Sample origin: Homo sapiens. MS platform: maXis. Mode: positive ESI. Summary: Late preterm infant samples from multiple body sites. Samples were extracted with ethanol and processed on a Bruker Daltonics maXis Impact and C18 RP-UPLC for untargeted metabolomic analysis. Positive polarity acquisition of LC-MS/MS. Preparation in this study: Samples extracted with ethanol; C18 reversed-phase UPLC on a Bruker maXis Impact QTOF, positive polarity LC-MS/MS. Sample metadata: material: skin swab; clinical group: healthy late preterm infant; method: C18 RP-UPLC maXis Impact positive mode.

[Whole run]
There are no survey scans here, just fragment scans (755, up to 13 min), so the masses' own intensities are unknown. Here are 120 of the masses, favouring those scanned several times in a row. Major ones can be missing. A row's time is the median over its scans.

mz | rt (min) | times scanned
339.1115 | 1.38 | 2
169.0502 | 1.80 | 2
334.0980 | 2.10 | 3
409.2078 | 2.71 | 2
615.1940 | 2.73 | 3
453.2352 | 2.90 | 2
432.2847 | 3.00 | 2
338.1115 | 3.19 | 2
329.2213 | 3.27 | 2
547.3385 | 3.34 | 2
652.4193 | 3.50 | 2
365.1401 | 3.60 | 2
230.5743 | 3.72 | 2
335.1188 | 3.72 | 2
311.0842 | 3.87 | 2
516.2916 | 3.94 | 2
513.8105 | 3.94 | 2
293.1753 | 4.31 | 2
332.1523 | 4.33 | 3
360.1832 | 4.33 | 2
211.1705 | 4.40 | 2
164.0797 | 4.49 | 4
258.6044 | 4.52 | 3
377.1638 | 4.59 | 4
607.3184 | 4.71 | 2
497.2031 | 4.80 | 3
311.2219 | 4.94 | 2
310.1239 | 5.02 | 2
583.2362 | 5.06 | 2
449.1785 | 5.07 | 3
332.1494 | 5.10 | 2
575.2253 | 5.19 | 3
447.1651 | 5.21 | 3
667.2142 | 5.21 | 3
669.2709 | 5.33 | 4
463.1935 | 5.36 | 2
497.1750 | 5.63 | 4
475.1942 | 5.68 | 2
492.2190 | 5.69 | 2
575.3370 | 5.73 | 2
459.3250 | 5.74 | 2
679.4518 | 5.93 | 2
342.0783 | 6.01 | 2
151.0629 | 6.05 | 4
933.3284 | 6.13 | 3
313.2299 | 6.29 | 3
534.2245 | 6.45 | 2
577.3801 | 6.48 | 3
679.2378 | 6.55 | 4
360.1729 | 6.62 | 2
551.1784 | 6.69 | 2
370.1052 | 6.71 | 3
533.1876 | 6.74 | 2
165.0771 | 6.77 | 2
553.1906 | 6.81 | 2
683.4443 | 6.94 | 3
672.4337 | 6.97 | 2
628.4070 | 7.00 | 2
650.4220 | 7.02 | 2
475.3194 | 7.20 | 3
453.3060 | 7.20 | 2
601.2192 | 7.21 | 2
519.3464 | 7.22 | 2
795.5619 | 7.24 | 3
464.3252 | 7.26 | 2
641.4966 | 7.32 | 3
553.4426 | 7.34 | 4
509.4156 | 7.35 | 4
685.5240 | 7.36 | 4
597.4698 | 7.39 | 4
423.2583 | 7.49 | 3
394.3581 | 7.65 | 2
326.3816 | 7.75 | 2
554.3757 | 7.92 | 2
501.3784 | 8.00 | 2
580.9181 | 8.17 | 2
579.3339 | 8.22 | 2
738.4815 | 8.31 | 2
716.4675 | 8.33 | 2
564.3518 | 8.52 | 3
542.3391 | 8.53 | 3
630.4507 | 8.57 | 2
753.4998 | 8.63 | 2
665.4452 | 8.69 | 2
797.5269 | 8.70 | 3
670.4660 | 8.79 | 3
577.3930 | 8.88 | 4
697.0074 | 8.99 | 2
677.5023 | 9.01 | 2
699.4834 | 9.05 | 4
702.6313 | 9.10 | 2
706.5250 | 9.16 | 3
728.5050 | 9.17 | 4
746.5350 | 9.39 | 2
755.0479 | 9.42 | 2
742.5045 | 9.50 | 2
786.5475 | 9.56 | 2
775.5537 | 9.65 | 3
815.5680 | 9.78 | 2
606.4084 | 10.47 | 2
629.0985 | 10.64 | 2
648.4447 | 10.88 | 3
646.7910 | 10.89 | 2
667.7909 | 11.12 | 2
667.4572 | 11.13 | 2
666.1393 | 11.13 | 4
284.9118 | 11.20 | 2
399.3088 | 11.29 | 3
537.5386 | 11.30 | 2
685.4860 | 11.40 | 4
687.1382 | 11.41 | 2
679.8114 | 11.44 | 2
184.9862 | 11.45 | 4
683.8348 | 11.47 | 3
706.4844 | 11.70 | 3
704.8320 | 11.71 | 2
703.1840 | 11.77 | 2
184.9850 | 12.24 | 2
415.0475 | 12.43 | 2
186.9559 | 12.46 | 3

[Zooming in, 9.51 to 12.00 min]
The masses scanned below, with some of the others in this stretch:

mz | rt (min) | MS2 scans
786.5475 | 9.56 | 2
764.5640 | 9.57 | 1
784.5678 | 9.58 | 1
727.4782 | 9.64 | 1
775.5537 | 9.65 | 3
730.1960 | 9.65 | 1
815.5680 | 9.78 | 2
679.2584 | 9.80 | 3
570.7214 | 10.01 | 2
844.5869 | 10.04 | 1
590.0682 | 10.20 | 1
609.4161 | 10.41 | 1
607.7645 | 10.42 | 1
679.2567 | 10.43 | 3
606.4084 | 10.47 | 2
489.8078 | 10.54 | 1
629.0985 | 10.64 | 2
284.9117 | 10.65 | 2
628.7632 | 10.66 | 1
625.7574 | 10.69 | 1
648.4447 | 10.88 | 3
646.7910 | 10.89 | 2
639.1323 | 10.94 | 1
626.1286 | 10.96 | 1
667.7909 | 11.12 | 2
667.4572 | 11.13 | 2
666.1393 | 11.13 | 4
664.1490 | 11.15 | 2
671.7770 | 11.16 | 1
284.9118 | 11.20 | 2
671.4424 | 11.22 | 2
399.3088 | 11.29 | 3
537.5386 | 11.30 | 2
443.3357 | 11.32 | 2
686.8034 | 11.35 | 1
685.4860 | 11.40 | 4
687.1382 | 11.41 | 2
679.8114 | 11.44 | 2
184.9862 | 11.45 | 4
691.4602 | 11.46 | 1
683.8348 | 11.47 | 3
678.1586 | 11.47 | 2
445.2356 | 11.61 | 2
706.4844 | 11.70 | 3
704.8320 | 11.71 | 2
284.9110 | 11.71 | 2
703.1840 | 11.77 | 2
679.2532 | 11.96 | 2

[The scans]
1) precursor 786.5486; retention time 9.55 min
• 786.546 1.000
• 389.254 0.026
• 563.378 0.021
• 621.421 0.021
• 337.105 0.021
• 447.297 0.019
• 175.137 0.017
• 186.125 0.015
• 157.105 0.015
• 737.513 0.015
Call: Ion formula probably C44H78NNaO7P+. This ion alone may not settle the call.

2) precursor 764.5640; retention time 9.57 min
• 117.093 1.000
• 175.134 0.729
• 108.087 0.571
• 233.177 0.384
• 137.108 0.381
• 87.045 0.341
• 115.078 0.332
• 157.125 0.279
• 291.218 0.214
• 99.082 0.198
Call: Ion formula probably C44H79NO7P+. A better scan would help confirm this. Estimated probability 0.66.
Peak assignments:
87.045 = C4H7O2+
99.082 = C6H11O+
117.093 = C6H13O2+
175.134 = C9H19O3+
233.177 = C12H25O4+

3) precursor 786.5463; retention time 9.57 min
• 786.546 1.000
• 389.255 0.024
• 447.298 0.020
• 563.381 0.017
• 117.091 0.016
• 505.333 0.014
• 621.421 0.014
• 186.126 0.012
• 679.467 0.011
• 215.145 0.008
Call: Ion formula probably C44H78NNaO7P+. This ion alone may not settle the call. Estimated probability 0.70.
Peak assignments:
117.091 = C6H13O2+
186.126 = C11H17NNa+
215.145 = C15H19O+
786.546 = C44H78NNaO7P+ (precursor)

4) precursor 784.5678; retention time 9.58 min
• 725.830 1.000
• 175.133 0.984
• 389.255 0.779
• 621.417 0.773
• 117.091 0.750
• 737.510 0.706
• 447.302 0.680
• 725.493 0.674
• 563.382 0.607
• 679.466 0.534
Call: Ion formula probably C44H83NO6PS+. A better scan would help confirm this. Estimated probability 0.51.
Chance of each structure for C44H83NO6PS [M]+:
arachidonoyl monothiophosphatidylcholine, CCCCCC=CCC=CCC=CCC=CCCCC(=O)SC(COCCCCCCCCCCCCCCCC)COP(=O)(O)OCC[N+](C)(C)C, p=27%
something else, p=73%
Peak assignments:
117.091 = C6H13O2+
175.133 = C9H19O3+
389.255 = C24H37O2S+
725.493 = C41H74O6PS+ (loss of C3H9N)

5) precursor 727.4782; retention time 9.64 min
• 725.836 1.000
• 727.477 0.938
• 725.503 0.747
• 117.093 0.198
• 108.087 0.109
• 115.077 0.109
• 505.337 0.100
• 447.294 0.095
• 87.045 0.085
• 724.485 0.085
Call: Small ions: 117.093 C6H13O2+, 87.045 C4H7O2+. Formula: undetermined. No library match.

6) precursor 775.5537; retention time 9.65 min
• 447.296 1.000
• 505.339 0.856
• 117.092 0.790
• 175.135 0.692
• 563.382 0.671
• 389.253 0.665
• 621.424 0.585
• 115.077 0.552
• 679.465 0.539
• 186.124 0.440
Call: Formula: undetermined. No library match.

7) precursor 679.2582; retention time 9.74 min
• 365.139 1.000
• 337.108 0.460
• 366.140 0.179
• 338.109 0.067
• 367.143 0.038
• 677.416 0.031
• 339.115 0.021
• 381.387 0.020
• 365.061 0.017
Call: Formula candidates: C33H43O15+, score 0.27. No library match.

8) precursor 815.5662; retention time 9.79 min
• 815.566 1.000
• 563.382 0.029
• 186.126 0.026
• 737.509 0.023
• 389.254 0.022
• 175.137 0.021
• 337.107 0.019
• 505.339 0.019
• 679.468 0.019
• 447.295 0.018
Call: Ion formula probably C46H81NaO8P+. This ion alone may not settle the call. Estimated probability 0.51.
Peak assignments:
505.339 = C28H51NaO4P+
737.509 = C40H75NaO8P+ (loss of C6H6)
815.566 = C46H81NaO8P+ (precursor)

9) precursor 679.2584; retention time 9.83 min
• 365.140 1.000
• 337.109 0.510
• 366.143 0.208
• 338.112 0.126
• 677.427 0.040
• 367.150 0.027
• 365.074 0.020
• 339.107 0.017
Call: Formula candidates: C33H43O15+, score 0.37; C31H44NaO15+, score 0.10. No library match.

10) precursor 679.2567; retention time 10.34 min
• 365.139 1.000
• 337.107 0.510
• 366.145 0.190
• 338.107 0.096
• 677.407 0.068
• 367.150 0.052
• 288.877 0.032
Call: Formula candidates: C33H43O15+, score 0.31; C40H39O10+, score 0.08. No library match.

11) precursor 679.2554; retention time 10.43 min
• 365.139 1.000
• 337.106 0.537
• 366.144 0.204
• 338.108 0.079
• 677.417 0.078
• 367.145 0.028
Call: Formula candidates: C40H39O10+, score 0.13. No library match.

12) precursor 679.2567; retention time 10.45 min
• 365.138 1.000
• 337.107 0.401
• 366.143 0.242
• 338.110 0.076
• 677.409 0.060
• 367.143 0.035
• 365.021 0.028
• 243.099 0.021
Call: Formula candidates: C33H43O15+, score 0.28; C31H44NaO15+, score 0.10. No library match.

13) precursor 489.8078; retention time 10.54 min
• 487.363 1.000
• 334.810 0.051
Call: Likely inorganic or metal-containing ion. A better scan would help confirm this. Estimated probability 0.76.

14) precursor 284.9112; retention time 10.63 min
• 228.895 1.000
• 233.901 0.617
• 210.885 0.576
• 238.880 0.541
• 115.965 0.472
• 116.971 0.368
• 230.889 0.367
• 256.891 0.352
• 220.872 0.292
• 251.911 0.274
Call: Likely inorganic or metal-containing ion. Estimated probability 0.80.

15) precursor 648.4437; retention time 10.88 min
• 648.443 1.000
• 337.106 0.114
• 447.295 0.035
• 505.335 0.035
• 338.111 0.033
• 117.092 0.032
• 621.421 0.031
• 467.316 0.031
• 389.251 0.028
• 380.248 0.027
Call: Formula candidates: C37H62NO8+, score 0.09. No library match.

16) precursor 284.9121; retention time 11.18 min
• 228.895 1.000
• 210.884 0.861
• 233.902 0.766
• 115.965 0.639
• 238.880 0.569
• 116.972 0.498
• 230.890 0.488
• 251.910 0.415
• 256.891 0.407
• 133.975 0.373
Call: Likely inorganic or metal-containing ion. Estimated probability 0.80.

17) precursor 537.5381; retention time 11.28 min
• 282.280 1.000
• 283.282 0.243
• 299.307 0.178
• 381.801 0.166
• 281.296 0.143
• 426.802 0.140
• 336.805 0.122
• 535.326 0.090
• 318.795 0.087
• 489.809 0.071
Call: [M+H]+ of C34H68N2O2; a weak lead is N-[2-(hexadecanoylamino)ethyl]hexadecanamide, CCCCCCCCCCCCCCCC(=O)NCCNC(=O)CCCCCCCCCCCCCCC or something close to it. Estimated probability 0.66. Likely class: Fatty Acyls.
Peak assignments:
281.296 = C18H37N2+
282.280 = C18H36NO+
299.307 = C18H39N2O+

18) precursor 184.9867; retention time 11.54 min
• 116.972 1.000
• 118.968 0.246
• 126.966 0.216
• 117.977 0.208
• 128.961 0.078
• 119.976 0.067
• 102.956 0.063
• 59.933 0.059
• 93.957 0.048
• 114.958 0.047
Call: Likely inorganic or metal-containing ion. Estimated probability 0.80.

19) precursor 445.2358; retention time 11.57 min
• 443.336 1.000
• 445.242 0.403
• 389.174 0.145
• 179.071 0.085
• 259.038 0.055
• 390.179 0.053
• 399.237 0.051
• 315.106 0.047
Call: Ion formula probably C20H39NaO7P+. A better scan would help confirm this. Some main peaks are unassigned, so the spectrum may be mixed.

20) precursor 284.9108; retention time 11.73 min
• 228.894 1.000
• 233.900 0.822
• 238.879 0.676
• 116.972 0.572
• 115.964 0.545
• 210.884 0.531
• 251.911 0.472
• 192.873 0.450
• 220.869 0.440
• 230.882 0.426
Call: Likely inorganic or metal-containing ion. Estimated probability 0.80.

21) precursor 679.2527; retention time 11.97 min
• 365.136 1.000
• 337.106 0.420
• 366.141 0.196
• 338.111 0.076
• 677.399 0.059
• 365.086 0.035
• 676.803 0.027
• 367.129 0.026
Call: Formula candidates: C40H39O10+, score 0.12. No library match.

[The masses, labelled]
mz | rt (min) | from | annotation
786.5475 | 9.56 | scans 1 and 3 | tentatively C44H78NNaO7P+
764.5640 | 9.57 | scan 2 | tentatively C44H79NO7P+
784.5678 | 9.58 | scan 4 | tentatively C44H83NO6PS+
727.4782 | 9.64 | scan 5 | not assigned
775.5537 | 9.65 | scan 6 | not assigned
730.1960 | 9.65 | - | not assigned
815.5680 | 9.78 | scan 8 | tentatively C46H81NaO8P+
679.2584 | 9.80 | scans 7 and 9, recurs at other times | not assigned (perhaps background, or a peak's tail)
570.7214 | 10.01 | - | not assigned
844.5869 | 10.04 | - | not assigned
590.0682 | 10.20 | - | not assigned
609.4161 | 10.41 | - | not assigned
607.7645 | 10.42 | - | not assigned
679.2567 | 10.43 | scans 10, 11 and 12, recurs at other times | not assigned (perhaps background, or a peak's tail)
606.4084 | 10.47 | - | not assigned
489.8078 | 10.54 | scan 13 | probably an inorganic or metal-containing ion
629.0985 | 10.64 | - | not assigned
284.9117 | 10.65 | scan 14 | probably an inorganic or metal-containing ion
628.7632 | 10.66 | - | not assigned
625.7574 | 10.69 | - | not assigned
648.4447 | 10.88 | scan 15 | not assigned
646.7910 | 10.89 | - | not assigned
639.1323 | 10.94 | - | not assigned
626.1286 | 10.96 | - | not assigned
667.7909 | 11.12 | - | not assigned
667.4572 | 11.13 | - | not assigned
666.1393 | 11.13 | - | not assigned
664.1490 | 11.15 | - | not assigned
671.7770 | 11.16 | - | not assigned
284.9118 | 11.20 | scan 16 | probably an inorganic or metal-containing ion
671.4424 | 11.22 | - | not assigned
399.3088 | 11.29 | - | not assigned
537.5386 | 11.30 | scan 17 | tentatively N-[2-(hexadecanoylamino)ethyl]hexadecanamide or an isomer, C34H68N2O2 [M+H]+, usually a lab contaminant
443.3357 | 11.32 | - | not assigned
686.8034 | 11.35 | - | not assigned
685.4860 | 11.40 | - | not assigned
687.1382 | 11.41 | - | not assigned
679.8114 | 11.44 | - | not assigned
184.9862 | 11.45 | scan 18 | probably an inorganic or metal-containing ion
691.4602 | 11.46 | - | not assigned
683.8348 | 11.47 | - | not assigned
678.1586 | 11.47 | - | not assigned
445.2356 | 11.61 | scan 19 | tentatively C20H39NaO7P+ (the spectrum may be mixed)
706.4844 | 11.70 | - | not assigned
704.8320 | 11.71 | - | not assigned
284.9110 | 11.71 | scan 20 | probably an inorganic or metal-containing ion
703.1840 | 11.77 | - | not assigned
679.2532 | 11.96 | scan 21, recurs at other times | not assigned (perhaps background, or a peak's tail)